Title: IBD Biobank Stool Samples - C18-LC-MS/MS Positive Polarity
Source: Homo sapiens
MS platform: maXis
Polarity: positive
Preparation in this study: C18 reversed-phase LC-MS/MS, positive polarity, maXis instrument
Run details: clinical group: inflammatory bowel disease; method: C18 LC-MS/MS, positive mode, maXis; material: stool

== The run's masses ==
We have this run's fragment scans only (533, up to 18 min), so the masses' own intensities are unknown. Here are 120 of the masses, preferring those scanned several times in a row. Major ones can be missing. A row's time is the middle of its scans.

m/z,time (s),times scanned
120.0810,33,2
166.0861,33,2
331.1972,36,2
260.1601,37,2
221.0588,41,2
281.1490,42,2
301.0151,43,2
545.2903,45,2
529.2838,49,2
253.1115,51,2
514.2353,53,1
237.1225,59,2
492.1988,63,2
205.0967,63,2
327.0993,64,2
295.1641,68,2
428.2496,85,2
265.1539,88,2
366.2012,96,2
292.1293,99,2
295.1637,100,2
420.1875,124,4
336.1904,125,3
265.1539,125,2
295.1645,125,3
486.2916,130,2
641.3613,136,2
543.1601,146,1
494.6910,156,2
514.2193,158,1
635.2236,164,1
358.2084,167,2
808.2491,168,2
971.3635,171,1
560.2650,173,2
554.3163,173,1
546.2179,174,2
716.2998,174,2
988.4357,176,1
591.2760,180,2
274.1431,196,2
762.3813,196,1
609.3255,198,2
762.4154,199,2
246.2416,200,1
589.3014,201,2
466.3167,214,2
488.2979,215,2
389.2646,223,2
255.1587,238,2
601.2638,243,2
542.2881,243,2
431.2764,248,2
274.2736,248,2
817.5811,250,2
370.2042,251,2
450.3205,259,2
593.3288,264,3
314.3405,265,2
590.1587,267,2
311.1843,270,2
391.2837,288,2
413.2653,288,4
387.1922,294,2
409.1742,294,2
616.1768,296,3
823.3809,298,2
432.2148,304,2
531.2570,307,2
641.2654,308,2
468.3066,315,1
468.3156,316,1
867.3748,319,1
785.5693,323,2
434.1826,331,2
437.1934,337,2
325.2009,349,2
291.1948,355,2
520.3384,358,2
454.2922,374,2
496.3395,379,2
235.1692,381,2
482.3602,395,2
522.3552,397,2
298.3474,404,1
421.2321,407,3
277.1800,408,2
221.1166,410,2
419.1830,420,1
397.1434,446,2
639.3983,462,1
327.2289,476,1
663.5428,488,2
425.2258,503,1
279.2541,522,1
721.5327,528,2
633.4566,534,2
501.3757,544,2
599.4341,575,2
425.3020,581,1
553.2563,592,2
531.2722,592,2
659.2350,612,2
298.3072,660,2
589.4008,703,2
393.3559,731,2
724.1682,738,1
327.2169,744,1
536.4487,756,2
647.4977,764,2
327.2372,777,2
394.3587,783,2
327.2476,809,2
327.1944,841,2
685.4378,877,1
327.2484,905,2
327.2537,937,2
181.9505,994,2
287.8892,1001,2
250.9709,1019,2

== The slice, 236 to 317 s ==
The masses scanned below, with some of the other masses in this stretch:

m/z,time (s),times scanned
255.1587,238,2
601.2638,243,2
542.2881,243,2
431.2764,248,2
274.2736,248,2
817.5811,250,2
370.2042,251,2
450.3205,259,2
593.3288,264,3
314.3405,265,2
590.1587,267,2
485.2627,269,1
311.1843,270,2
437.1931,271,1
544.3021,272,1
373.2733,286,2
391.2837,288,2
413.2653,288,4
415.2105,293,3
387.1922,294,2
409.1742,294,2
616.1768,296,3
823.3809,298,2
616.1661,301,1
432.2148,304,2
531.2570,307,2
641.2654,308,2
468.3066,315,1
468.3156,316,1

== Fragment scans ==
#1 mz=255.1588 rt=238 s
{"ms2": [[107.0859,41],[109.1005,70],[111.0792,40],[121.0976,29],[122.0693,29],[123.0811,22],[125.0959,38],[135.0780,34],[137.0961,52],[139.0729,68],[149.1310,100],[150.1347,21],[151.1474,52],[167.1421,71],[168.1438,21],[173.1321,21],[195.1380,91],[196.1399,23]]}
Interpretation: The ion is C14H23O4+.
Annotated peaks: 195.1380 C12H19O2+ (C2H4O2 lost) | 173.1321 C13H17+ | 167.1421 C11H19O+ (C3H4O3 lost) | 151.1474 C11H19+ | 149.1310 C11H17+ | 137.0961 C9H13O+ | 125.0959 C8H13O+ | 123.0811 C8H11O+ | 111.0792 C7H11O+ | 109.1005 C8H13+ | 107.0859 C8H11+

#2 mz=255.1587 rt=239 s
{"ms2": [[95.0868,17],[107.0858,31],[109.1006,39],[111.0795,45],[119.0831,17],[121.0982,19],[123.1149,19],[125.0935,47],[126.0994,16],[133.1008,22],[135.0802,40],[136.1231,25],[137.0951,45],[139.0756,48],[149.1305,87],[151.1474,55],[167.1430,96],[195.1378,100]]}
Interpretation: Likely formula C14H22O4 ([M+H]+, ion C14H23O4+).
Annotated peaks: 195.1378 C12H19O2+ (C2H4O2 lost) | 167.1430 C11H19O+ (C3H4O3 lost) | 151.1474 C11H19+ | 139.0756 C8H11O2+ | 137.0951 C9H13O+ | 135.0802 C9H11O+ | 133.1008 C10H13+ | 111.0795 C7H11O+ | 109.1006 C8H13+ | 107.0858 C8H11+

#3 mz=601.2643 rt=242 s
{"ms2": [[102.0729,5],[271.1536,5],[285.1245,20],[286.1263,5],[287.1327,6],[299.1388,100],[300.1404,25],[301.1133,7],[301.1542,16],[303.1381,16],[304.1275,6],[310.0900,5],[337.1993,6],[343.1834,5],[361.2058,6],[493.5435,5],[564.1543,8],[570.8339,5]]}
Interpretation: Tentative composition C33H37N4O7+. Likely class: Tetrapyrroles and derivatives.
Annotated peaks: 343.1834 C16H27N2O6+ | 310.0900 C14H16NO7+ | 304.1275 C15H18N3O4+ | 303.1381 C21H19O2+ | 301.1542 C17H21N2O3+ | 301.1133 C11H17N4O6+ | 299.1388 C17H19N2O3+ | 287.1327 C11H19N4O5+

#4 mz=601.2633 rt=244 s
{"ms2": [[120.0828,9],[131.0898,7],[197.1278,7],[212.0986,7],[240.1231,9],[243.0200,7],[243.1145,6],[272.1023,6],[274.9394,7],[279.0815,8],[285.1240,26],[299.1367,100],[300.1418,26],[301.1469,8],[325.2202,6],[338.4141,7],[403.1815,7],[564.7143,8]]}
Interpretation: Tentative composition C33H37N4O7+.
Annotated peaks: 403.1815 C28H23N2O+ | 299.1367 C17H19N2O3+ | 285.1240 C16H17N2O3+ | 279.0815 C21H11O+ | 272.1023 C14H14N3O3+ | 243.1145 C19H15+ | 240.1231 C12H18NO4+ | 197.1278 C10H17N2O2+

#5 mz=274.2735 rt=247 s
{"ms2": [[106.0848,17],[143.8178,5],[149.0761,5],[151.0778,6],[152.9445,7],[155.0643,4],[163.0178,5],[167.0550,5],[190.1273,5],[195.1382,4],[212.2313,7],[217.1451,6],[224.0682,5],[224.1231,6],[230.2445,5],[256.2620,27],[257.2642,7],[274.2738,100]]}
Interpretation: The ion is C16H36NO2+.

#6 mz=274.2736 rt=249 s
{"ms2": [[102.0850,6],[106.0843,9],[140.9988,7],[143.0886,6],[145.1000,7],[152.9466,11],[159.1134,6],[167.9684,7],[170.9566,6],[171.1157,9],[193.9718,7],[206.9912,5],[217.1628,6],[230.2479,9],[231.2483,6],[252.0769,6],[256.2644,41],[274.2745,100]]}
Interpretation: The ion is C16H36NO2+.

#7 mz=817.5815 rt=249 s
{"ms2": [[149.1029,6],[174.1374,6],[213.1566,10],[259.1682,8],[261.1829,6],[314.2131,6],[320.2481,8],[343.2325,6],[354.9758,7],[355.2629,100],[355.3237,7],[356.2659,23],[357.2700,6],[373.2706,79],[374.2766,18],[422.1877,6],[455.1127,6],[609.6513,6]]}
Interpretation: The ion is C48H81O10+.
Annotated peaks: 373.2706 C24H37O3+ | 355.2629 C24H35O2+ | 261.1829 C17H25O2+ | 259.1682 C17H23O2+

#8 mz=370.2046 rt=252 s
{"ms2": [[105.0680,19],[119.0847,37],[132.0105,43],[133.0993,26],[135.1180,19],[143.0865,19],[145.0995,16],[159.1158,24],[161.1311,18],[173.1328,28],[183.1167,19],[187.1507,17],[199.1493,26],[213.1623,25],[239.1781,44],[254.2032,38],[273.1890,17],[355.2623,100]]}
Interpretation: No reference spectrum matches. No confident formula. Small ions: 173.1328 C13H17+, 159.1158 C12H15+, 119.0847 C9H11+.

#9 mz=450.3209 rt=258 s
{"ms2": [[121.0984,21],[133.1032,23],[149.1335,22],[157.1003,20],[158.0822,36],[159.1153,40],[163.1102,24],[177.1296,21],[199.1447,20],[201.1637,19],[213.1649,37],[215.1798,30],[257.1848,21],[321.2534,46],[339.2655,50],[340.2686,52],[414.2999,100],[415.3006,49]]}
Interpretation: The ion is C26H44NO5+. A better scan would help confirm this.

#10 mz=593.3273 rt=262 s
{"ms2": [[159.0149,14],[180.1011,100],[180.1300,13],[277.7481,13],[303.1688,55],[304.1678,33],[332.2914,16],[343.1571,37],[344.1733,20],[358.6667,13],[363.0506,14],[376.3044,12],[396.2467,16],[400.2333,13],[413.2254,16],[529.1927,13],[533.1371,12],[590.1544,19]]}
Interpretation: Likely formula C33H44N4O6 ([M+H]+, ion C33H45N4O6+). A better scan would help confirm this.
Candidates for C33H44N4O6 [M+H]+, with the chance of each: Urobilinogen, CCC1=C(C)C(Cc2[nH]c(Cc3[nH]c(CC4NC(=O)C(C)=C4CC)c(C)c3CCC(=O)O)c(CCC(=O)O)c2C)NC1=O, p=0.34 | not listed, p=0.66
Annotated peaks: 396.2467 C20H34N3O5+ | 344.1733 C22H22N3O+ | 343.1571 C23H21NO2+• | 304.1678 C21H22NO+ | 303.1688 C17H23N2O3+ | 180.1011 C10H14NO2+

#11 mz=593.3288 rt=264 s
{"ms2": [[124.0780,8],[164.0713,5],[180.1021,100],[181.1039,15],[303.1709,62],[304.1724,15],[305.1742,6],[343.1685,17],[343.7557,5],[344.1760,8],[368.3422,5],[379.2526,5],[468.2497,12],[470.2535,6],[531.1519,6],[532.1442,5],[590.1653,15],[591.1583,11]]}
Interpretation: Likely formula C33H44N4O6 ([M+H]+, ion C33H45N4O6+). Likely class: Tetrapyrroles and derivatives.
Candidates for C33H44N4O6 [M+H]+, with the chance of each: Urobilinogen, CCC1=C(C)C(Cc2[nH]c(Cc3[nH]c(CC4NC(=O)C(C)=C4CC)c(C)c3CCC(=O)O)c(CCC(=O)O)c2C)NC1=O, p=0.47 | not listed, p=0.53
Annotated peaks: 470.2535 C27H36NO6+ | 379.2526 C16H35N4O6+ | 344.1760 C22H22N3O+ | 343.1685 C24H23O2+ | 303.1709 C17H23N2O3+ | 180.1021 C10H14NO2+

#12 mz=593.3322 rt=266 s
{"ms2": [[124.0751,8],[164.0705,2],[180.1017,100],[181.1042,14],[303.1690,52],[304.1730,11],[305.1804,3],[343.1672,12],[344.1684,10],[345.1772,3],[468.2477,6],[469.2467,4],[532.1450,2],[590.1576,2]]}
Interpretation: [M+H]+ of C33H44N4O6; a weak lead is Urobilinogen, CCC1=C(C)C(Cc2[nH]c(Cc3[nH]c(CC4NC(=O)C(C)=C4CC)c(C)c3CCC(=O)O)c(CCC(=O)O)c2C)NC1=O or something close to it. Likely class: Tetrapyrroles and derivatives.
Candidates for C33H44N4O6 [M+H]+, with the chance of each: Urobilinogen, CCC1=C(C)C(Cc2[nH]c(Cc3[nH]c(CC4NC(=O)C(C)=C4CC)c(C)c3CCC(=O)O)c(CCC(=O)O)c2C)NC1=O, p=0.48 | CCC1=C(C)C(Cc2[nH]c(Cc3[nH]c(CC4NC(=O)C(CC)=C4C)c(C)c3CCC(=O)O)c(CCC(=O)O)c2C)NC1=O, p=0.06 | not listed, p=0.46
Annotated peaks: 468.2477 C26H34N3O5+ | 344.1684 C14H24N4O6+• | 343.1672 C24H23O2+ | 303.1690 C17H23N2O3+ | 180.1017 C10H14NO2+ | 124.0751 C7H10NO+

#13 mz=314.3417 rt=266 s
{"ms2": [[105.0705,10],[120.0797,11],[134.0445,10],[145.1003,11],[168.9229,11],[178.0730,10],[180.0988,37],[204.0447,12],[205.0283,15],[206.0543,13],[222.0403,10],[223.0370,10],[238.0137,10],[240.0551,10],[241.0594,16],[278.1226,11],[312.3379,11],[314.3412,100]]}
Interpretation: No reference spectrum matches. No confident formula. Small ions: 105.0705 C8H9+.

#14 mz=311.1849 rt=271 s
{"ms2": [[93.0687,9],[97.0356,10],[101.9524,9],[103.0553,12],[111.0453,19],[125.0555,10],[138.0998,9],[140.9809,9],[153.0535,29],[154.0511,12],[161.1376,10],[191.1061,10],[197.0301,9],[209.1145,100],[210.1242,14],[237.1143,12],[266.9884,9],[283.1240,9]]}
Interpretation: Tentative composition C17H27O5+. Much of the strong signal is not assigned to this ion.

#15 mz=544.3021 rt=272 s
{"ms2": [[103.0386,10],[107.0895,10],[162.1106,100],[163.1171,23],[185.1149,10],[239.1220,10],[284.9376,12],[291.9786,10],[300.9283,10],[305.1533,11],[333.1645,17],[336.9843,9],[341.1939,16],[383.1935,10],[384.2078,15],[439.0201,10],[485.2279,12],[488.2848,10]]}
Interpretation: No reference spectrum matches. No confident formula. Neutral losses: C3H9N to 485.2279. Small ions: 103.0386 C4H7O3+.

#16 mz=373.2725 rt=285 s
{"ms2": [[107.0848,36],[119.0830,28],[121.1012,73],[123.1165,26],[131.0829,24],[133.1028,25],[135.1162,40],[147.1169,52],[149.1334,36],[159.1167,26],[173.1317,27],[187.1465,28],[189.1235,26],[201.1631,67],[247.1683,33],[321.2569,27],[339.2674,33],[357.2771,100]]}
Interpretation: The ion is C24H37O3+.

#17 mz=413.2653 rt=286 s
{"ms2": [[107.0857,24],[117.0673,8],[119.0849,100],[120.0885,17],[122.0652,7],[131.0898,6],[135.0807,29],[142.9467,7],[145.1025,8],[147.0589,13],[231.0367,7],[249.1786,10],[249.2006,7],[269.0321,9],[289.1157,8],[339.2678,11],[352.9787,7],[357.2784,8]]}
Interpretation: Likely formula C24H38O4 ([M+Na]+, ion C24H38NaO4+). A better scan would help confirm this.
Candidates for C24H38O4 [M+Na]+, with the chance of each: CC(CCC(=O)O)C1CCC2C3CC(=O)C4CC(O)CCC4(C)C3CCC12C, p=0.18 | 7alpha-hydroxy-3-oxo-5beta-cholan-24-oate, CC(CCC(=O)O)C1CCC2C3C(O)CC4CC(=O)CCC4(C)C3CCC12C, p=0.10 | 12alpha-hydroxy-3-oxo-5beta-cholan-24-oate, CC(CCC(=O)O)C1CCC2C3CCC4CC(=O)CCC4(C)C3CC(O)C12C, p=0.10 | not listed, p=0.62
Annotated peaks: 339.2678 C24H35O+ | 135.0807 C9H11O+ | 119.0849 C9H11+ | 107.0857 C8H11+

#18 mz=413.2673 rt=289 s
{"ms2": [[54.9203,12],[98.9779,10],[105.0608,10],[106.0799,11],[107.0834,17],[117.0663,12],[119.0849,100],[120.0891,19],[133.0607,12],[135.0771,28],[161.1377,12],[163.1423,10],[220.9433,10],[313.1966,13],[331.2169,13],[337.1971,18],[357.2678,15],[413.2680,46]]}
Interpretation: Likely formula C24H38O4 ([M+Na]+, ion C24H38NaO4+). A better scan would help confirm this.
Candidates for C24H38O4 [M+Na]+, with the chance of each: CC(CCC(=O)O)C1CCC2C3CC(=O)C4CC(O)CCC4(C)C3CCC12C, p=0.18 | 7alpha-hydroxy-3-oxo-5beta-cholan-24-oate, CC(CCC(=O)O)C1CCC2C3C(O)CC4CC(=O)CCC4(C)C3CCC12C, p=0.10 | 12alpha-hydroxy-3-oxo-5beta-cholan-24-oate, CC(CCC(=O)O)C1CCC2C3CCC4CC(=O)CCC4(C)C3CC(O)C12C, p=0.10 | not listed, p=0.62
Annotated peaks: 413.2680 precursor | 135.0771 C7H12NaO+ | 133.0607 C7H10NaO+ | 119.0849 C9H11+

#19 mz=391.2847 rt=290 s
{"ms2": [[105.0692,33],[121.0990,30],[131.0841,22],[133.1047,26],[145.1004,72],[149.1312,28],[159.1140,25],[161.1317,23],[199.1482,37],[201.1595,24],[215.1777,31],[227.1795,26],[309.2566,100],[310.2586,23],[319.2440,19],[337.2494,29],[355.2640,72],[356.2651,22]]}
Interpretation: Appears at about the same time as scan 17, and the two masses fit one molecule, C24H38O4, as [M+Na]+ there and [M+H]+ here. C24H38O4, [M+H]+: 12-Ketolithocholic acid or an isomer (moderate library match). CC(CCC(=O)O)C1CCC2C3CCC4CC(O)CCC4(C)C3CC(=O)C12C. (Lipids and lipid-like molecules / Steroids and steroid derivatives).
Annotated peaks: 355.2640 C24H35O2+ (2 H2O lost) | 337.2494 C24H33O+ (3 H2O lost) | 309.2566 C23H33+ | 227.1795 C17H23+ | 215.1777 C16H23+ | 199.1482 C15H19+ | 161.1317 C12H17+ | 149.1312 C11H17+ | 145.1004 C11H13+ | 131.0841 C10H11+ | 105.0692 C8H9+

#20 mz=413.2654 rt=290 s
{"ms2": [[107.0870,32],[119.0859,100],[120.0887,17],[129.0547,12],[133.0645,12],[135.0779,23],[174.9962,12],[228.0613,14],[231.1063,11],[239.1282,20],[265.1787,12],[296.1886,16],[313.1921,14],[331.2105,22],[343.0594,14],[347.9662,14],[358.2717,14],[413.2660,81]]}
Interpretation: Elutes with scan 19, and together they fit one molecule, C24H38O4, as [M+H]+ there and [M+Na]+ here. That would make the ion C24H38NaO4+.

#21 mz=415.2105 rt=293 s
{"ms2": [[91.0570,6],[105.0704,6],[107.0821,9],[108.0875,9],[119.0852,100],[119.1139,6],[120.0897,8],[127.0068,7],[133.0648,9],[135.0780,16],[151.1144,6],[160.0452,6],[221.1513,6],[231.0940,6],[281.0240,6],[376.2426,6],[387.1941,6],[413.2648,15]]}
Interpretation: Likely formula C24H30O6 ([M+H]+, ion C24H31O6+).
Annotated peaks: 221.1513 C14H21O2+ | 133.0648 C9H9O+ | 119.0852 C9H11+ | 105.0704 C8H9+

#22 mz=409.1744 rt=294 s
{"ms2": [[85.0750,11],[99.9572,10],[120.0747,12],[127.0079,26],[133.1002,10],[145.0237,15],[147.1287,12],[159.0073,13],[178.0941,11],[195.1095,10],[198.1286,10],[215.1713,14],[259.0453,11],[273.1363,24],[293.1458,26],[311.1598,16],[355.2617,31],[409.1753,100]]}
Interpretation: Tentative composition C21H26N2NaO5+. This ion alone may not settle the call.
Annotated peaks: 409.1753 precursor | 293.1458 C13H22N2NaO4+ | 195.1095 C8H16N2NaO2+ | 145.0237 C4H5N2O4+ | 133.1002 C10H13+ | 85.0750 C4H9N2+

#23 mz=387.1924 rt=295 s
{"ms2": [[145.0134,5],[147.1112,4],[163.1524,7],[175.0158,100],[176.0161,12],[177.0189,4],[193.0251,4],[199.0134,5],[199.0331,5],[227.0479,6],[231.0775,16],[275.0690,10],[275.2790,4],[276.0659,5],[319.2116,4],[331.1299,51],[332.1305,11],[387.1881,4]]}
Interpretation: Tentative composition C19H32O6P+.
Candidates for C19H31O6P [M+H]+, with the chance of each: CC(C)(C)c1ccc(OP2(=O)OCC(CO)(CO)CO2)c(C(C)(C)C)c1 (in silico), p=0.18 | not listed, p=0.82
Annotated peaks: 387.1881 precursor | 331.1299 C15H24O6P+ (C4H8 lost) | 275.0690 C11H16O6P+ | 231.0775 C10H16O4P+ | 199.0134 C8H8O4P+ | 193.0251 C6H10O5P+ | 175.0158 C6H8O4P+

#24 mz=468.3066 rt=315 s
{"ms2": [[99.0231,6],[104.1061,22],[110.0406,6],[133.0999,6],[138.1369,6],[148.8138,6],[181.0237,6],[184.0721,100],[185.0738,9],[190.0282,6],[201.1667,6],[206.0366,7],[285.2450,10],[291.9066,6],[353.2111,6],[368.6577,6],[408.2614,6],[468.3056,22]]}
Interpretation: LPC 14:0, C22H46NO7P, [M+H]+; lysophosphatidylcholine by its class-specific fragments.
Annotated peaks: 468.3056 precursor | 285.2450 C20H31N+• | 184.0721 C5H15NO4P+ | 133.0999 C10H13+ | 104.1061 C5H14NO+

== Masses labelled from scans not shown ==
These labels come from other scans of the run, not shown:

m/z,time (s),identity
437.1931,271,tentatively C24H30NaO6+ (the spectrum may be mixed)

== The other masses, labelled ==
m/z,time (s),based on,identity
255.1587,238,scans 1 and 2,probably C14H22O4 [M+H]+
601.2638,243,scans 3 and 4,tentatively C33H37N4O7+
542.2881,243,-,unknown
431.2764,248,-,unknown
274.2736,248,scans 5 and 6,probably C16H36NO2+
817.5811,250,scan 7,C48H81O10+
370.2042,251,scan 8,unknown
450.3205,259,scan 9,probably C26H44NO5+
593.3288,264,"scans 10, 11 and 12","tentatively Urobilinogen or an isomer, C33H44N4O6 [M+H]+"
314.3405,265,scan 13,unknown
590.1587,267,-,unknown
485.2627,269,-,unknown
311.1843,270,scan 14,tentatively C17H27O5+ (the spectrum may be mixed)
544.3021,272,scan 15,unknown
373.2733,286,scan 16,probably C24H37O3+
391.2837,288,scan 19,"tentatively 12-Ketolithocholic acid or an isomer, C24H38O4 [M+H]+"
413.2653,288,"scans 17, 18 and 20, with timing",probably [M+Na]+ of the molecule that gives 391.2837 (tentatively 12-Ketolithocholic acid or an isomer)
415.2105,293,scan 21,probably C24H30O6 [M+H]+
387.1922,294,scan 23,tentatively C19H32O6P+
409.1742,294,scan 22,tentatively C21H26N2NaO5+
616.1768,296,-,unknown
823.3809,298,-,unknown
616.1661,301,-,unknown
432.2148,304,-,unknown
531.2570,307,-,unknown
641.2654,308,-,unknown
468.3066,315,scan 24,"LPC 14:0, C22H46NO7P [M+H]+"
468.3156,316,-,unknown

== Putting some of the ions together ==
- At 288 s, 2 masses probably come from one molecule, tentatively 12-Ketolithocholic acid or an isomer (C24H38O4): 391.2837 [M+H]+ and 413.2653 [M+Na]+.